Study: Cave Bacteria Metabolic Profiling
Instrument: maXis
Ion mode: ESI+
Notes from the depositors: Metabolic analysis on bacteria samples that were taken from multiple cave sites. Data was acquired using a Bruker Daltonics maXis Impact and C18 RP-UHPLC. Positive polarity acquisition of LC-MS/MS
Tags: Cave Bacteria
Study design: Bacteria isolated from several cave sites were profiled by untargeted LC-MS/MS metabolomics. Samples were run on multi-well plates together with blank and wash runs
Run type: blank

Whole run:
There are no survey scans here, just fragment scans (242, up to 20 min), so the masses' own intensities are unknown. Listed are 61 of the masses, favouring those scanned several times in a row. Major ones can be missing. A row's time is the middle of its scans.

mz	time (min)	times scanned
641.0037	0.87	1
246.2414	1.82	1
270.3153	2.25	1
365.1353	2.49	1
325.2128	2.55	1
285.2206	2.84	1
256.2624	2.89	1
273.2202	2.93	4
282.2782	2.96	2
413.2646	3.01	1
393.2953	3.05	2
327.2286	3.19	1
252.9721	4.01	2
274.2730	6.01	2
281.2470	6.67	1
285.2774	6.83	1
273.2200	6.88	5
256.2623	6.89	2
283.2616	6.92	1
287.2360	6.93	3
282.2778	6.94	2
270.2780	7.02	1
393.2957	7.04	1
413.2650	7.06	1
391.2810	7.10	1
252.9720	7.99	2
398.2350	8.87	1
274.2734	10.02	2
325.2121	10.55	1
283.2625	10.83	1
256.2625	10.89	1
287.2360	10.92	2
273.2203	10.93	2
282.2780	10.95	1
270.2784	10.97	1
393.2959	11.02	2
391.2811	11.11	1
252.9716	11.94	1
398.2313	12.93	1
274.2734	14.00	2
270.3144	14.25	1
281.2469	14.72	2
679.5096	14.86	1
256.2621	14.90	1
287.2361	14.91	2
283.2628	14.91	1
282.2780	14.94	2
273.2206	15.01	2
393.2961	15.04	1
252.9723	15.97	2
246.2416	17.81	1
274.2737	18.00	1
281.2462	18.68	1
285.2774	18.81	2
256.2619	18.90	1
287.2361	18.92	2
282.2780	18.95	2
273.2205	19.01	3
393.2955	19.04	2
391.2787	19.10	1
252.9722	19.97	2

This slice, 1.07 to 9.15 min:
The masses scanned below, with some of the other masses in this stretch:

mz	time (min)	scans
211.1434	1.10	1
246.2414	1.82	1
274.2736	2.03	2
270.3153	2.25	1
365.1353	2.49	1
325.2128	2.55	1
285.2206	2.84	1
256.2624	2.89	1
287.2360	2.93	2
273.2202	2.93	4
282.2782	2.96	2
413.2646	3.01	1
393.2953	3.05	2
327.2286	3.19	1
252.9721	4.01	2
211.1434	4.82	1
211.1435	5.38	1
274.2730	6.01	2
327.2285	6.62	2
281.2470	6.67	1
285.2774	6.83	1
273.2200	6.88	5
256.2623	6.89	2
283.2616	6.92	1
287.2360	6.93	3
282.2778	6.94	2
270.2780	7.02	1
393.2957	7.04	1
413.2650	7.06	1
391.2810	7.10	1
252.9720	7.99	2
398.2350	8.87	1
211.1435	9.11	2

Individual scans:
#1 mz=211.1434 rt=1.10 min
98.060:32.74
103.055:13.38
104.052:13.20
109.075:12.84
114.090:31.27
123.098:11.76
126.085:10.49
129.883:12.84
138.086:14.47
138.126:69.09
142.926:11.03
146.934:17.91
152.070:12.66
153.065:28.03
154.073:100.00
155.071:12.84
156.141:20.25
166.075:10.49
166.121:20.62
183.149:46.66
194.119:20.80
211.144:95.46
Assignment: Tentatively Cyclo(proline-leucine), CC(C)CC1NC(=O)C2CCCN2C1=O or a related isomer (C11H18N2O2, [M+H]+). (p = 0.56).
Annotated peaks:
98.060 = C5H8NO+
103.055 = C8H7+
109.075 = C6H9N2+
114.090 = C6H12NO+ (loss of C5H7NO)
152.070 = C8H10NO2+ (loss of C3H9N)
153.065 = C7H9N2O2+ (loss of C4H10)
166.121 = C10H16NO+ (loss of CH3NO)
183.149 = C10H19N2O+ (loss of CO)
194.119 = C11H16NO2+ (loss of NH3)
211.144 = C11H19N2O2+ (precursor)

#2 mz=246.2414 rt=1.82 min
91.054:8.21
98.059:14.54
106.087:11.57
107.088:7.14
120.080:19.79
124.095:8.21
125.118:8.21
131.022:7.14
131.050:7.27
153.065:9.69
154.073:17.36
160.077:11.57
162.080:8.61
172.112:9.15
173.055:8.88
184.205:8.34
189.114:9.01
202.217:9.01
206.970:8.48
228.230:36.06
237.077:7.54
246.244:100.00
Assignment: Best ion formula, uncertain: C14H32NO2+. A better scan would help confirm this.

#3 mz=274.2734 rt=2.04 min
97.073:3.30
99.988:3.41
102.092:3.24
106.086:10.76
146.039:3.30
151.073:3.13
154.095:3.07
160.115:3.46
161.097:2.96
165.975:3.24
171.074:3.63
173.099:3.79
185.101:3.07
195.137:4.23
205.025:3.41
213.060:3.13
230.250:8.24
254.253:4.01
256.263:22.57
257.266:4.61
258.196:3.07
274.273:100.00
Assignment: Ion formula C16H36NO2+; adduct and structure open.

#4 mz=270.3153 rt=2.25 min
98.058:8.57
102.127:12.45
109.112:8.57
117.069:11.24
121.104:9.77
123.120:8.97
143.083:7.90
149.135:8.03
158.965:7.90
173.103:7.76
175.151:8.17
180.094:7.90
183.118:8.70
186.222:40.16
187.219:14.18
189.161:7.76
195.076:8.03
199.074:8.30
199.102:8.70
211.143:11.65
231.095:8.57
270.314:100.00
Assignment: Best ion formula, uncertain: C18H40N+.

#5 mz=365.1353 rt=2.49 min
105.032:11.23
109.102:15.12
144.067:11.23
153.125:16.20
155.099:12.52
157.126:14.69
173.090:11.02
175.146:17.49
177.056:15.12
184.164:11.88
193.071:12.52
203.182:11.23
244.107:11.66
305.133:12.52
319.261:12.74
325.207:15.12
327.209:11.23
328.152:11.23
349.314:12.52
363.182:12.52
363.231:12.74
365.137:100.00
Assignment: Best ion formula, uncertain: C20H22NaO5+. Some main peaks are unassigned, so the spectrum may be mixed.

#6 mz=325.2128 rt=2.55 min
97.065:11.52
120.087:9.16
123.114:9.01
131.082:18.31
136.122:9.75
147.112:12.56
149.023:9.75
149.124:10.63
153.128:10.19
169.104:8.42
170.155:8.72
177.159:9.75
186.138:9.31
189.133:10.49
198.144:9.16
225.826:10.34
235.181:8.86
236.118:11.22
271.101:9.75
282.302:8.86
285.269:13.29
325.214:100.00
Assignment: Best ion formula, uncertain: C20H30NaO2+. Another ion of the same compound would help confirm this.

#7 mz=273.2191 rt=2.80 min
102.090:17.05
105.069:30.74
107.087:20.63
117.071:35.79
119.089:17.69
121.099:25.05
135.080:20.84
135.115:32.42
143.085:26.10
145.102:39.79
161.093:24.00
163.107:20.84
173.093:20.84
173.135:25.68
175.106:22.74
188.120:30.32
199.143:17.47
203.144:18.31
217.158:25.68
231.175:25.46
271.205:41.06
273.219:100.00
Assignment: Best ion formula, uncertain: C19H29O+. (p = 0.66).
Annotated peaks:
105.069 = C8H9+
107.087 = C8H11+
117.071 = C9H9+
121.099 = C9H13+
135.080 = C9H11O+
135.115 = C10H15+
143.085 = C11H11+
145.102 = C11H13+
203.144 = C14H19O+ (loss of C5H10)
217.158 = C15H21O+ (loss of C4H8)
231.175 = C16H23O+ (loss of C3H6)
273.219 = C19H29O+ (precursor)

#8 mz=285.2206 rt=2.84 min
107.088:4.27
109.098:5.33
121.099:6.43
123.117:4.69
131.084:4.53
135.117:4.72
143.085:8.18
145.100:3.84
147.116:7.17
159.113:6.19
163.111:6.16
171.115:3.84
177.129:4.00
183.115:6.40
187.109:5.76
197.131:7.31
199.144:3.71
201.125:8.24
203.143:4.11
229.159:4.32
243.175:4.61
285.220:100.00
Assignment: Best ion formula, uncertain: C20H29O+. (p = 0.85).
Annotated peaks:
123.117 = C9H15+
131.084 = C10H11+
135.117 = C10H15+
143.085 = C11H11+
145.100 = C11H13+
147.116 = C11H15+
163.111 = C11H15O+
177.129 = C12H17O+
183.115 = C14H15+
197.131 = C15H17+ (loss of C5H12O)
201.125 = C14H17O+ (loss of C6H12)
203.143 = C14H19O+ (loss of C6H10)
229.159 = C16H21O+ (loss of C4H8)
243.175 = C17H23O+ (loss of C3H6)
285.220 = C20H29O+ (precursor)

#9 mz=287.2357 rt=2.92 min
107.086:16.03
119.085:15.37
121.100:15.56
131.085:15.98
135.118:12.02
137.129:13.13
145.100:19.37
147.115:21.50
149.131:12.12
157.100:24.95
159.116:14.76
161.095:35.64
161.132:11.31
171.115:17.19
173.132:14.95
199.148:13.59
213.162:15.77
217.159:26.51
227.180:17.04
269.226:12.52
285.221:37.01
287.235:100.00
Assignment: Ion formula C20H31O+; adduct and structure open. (p = 1.00).
Annotated peaks:
107.086 = C8H11+
119.085 = C9H11+
121.100 = C9H13+
131.085 = C10H11+
135.118 = C10H15+
145.100 = C11H13+
149.131 = C11H17+
157.100 = C12H13+
159.116 = C12H15+
161.095 = C11H13O+
161.132 = C12H17+
173.132 = C13H17+
199.148 = C15H19+ (loss of C5H12O)
213.162 = C16H21+ (loss of C4H10O)
217.159 = C15H21O+ (loss of C5H10)
227.180 = C17H23+ (loss of C3H8O)
269.226 = C20H29+ (loss of H2O)
287.235 = C20H31O+ (precursor)

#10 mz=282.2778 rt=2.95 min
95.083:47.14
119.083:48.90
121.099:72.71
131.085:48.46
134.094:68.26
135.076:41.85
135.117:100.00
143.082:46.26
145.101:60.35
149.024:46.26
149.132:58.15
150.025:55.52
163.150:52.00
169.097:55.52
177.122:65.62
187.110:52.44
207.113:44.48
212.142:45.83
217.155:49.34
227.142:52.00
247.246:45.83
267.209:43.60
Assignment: Best ion formula, uncertain: C18H36NO+. A better scan would help confirm this. Some main peaks are unassigned, so the spectrum may be mixed.

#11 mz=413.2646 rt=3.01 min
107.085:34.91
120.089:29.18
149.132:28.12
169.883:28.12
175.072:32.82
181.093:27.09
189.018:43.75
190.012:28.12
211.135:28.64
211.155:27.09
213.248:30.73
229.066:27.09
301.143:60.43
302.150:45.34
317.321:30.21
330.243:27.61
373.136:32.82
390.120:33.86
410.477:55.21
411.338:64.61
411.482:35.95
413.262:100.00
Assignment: Best ion formula, uncertain: C24H38NaO4+. A better scan would help confirm this.

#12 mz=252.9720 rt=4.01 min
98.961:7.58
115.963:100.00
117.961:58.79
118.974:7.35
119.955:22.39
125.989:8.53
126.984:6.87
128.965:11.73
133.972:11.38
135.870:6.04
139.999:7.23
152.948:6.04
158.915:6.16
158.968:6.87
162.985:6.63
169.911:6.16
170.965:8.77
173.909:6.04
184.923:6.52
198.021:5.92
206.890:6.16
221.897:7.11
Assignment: Reads as inorganic or metal-containing ion. A better scan would help confirm this. (p = 0.76)

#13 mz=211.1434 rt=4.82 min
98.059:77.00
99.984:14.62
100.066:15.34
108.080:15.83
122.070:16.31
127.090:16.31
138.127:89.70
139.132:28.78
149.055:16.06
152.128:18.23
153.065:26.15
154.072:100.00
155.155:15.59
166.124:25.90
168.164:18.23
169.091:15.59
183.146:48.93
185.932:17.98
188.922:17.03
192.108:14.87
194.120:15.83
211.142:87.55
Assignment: Best ion formula, uncertain: C11H19N2O2+. Some main peaks are unassigned, so the spectrum may be mixed.

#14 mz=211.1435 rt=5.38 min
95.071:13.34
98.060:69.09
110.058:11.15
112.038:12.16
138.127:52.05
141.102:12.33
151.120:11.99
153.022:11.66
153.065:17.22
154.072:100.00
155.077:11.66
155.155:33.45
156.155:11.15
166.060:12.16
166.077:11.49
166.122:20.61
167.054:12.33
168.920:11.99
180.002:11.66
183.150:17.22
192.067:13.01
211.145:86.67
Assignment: Tentatively Cyclo(proline-leucine), CC(C)CC1NC(=O)C2CCCN2C1=O or a related isomer (C11H18N2O2, [M+H]+). (p = 0.56).
Annotated peaks:
98.060 = C5H8NO+
110.058 = C6H8NO+
112.038 = C5H6NO2+ (loss of C6H13N)
138.127 = C9H16N+ (loss of C2H3NO2)
141.102 = C7H13N2O+ (loss of C4H6O)
153.065 = C7H9N2O2+ (loss of C4H10)
155.155 = C9H19N2+ (loss of C2O2)
166.122 = C10H16NO+ (loss of CH3NO)
183.150 = C10H19N2O+ (loss of CO)
211.145 = C11H19N2O2+ (precursor)

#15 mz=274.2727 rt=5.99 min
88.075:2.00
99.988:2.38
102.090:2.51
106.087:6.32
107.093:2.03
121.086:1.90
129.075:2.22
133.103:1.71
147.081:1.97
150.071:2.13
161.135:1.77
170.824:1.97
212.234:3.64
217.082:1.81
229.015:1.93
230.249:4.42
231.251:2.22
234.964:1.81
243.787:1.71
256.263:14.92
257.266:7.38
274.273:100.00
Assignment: Ion C16H36NO2+, likely [M+H]+ of C16H35NO2; structure open.

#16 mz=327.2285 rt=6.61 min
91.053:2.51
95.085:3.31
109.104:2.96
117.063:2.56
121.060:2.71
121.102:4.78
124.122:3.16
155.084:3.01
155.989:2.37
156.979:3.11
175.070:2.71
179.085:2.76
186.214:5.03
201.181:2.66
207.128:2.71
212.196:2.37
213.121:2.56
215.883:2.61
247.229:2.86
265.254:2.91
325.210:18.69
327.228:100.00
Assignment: Best ion formula, uncertain: C20H32NaO2+. Another ion of the same compound would help confirm this.

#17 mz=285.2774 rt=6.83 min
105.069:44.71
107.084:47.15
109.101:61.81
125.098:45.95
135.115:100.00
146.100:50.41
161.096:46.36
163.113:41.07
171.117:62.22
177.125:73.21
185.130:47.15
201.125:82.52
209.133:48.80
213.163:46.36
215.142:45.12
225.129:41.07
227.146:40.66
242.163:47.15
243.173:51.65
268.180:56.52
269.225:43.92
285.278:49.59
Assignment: Best ion formula, uncertain: C18H37O2+. A better scan would help confirm this.

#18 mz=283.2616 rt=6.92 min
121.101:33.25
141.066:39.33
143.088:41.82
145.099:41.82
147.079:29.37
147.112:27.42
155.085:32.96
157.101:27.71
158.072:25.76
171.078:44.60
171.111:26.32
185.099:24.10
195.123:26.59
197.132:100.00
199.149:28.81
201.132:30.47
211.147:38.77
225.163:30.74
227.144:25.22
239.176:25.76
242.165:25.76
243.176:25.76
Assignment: Not annotated.

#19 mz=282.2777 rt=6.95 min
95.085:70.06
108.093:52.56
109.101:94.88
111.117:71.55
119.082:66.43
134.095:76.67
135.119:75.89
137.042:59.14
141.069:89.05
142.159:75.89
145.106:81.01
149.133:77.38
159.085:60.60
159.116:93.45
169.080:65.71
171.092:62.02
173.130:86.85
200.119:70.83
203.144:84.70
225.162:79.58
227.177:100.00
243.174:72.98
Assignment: Best ion formula, uncertain: C18H36NO+. A better scan would help confirm this. Some main peaks are unassigned, so the spectrum may be mixed.

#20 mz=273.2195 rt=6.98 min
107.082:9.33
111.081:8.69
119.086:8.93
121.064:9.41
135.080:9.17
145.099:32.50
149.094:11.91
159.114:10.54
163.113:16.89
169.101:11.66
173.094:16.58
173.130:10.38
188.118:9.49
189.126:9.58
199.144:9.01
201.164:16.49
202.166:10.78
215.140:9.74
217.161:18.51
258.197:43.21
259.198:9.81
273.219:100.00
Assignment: Best ion formula, uncertain: C19H29O+.

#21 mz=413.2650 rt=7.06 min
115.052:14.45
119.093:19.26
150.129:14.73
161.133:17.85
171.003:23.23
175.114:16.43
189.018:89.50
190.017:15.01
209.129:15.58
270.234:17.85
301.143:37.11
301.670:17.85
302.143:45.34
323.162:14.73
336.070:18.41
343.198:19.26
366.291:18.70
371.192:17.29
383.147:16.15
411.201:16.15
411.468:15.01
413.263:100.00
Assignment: Best ion formula, uncertain: C24H38NaO4+. Some main peaks are unassigned, so the spectrum may be mixed.

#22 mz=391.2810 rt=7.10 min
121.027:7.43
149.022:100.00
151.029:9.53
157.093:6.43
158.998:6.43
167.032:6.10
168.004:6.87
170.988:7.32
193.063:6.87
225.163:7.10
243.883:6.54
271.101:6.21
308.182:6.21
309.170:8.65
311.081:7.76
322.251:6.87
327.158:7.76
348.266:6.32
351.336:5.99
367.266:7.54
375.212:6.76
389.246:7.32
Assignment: Best ion formula, uncertain: C24H39O4+. (p = 0.66).
Annotated peaks:
121.027 = C7H5O2+
149.022 = C8H5O3+

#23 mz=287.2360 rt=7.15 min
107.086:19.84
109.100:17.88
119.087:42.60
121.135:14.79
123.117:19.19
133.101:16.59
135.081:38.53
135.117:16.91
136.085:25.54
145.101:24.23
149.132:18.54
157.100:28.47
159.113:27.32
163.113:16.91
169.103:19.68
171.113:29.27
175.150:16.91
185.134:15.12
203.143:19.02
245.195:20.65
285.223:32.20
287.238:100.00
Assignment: Best ion formula, uncertain: C20H31O+. (p = 0.51).
Annotated peaks:
107.086 = C8H11+
109.100 = C8H13+
119.087 = C9H11+
123.117 = C9H15+
133.101 = C10H13+
135.081 = C9H11O+
135.117 = C10H15+
145.101 = C11H13+
149.132 = C11H17+
157.100 = C12H13+
163.113 = C11H15O+
175.150 = C13H19+
185.134 = C14H17+
203.143 = C14H19O+ (loss of C6H12)
287.238 = C20H31O+ (precursor)

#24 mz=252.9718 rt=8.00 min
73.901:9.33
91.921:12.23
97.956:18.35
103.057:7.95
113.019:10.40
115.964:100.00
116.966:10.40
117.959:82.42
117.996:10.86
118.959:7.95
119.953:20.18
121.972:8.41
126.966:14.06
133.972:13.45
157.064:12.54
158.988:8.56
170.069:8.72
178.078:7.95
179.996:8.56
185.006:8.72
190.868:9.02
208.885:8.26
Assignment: Reads as inorganic or metal-containing ion. A better scan would help confirm this. (p = 0.73)

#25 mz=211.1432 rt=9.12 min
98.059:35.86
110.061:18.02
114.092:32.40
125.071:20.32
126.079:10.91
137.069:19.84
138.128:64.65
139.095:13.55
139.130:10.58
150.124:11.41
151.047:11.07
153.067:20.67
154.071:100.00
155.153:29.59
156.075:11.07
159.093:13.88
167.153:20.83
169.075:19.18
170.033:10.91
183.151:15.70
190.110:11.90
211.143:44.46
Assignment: Best ion formula, uncertain: C11H19N2O2+. (p = 0.85).
Annotated peaks:
98.059 = C5H8NO+
110.061 = C6H8NO+
114.092 = C6H12NO+ (loss of C5H7NO)
125.071 = C6H9N2O+ (loss of C5H10O)
138.128 = C9H16N+ (loss of C2H3NO2)
153.067 = C7H9N2O2+ (loss of C4H10)
155.153 = C9H19N2+ (loss of C2O2)
159.093 = C10H11N2+
167.153 = C10H19N2+ (loss of CO2)
183.151 = C10H19N2O+ (loss of CO)
211.143 = C11H19N2O2+ (precursor)

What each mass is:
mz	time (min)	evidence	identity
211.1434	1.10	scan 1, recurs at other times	tentatively Cyclo(proline-leucine) or an isomer, C11H18N2O2 [M+H]+ (perhaps background, or a peak's tail)
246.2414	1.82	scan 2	tentatively C14H32NO2+
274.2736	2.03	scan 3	probably C16H36NO2+
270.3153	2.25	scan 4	tentatively C18H40N+
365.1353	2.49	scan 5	tentatively C20H22NaO5+ (the spectrum may be mixed)
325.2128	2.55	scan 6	tentatively C20H30NaO2+
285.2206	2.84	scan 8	tentatively C20H29O+
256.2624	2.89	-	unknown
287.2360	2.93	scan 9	C20H31O+
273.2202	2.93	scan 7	tentatively C19H29O+
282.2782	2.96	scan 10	tentatively C18H36NO+ (the spectrum may be mixed)
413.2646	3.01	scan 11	tentatively C24H38NaO4+
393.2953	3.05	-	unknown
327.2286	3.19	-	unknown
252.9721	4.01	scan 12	probably an inorganic or metal-containing ion
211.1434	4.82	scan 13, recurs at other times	tentatively C11H19N2O2+ (the spectrum may be mixed) (perhaps background, or a peak's tail)
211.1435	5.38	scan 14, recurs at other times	tentatively Cyclo(proline-leucine) or an isomer, C11H18N2O2 [M+H]+ (perhaps background, or a peak's tail)
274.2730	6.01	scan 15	probably C16H35NO2 [M+H]+
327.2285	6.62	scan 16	tentatively C20H32NaO2+
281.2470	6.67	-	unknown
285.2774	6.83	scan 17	tentatively C18H37O2+
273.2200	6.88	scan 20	tentatively C19H29O+
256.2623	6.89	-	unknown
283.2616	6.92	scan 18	unknown
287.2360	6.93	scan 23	tentatively C20H31O+
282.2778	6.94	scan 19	tentatively C18H36NO+ (the spectrum may be mixed)
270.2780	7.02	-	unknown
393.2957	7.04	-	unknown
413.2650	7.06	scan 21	tentatively C24H38NaO4+ (the spectrum may be mixed)
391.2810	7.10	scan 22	tentatively C24H39O4+
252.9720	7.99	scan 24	probably an inorganic or metal-containing ion
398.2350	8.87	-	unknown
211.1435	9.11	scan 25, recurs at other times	tentatively C11H19N2O2+ (perhaps background, or a peak's tail)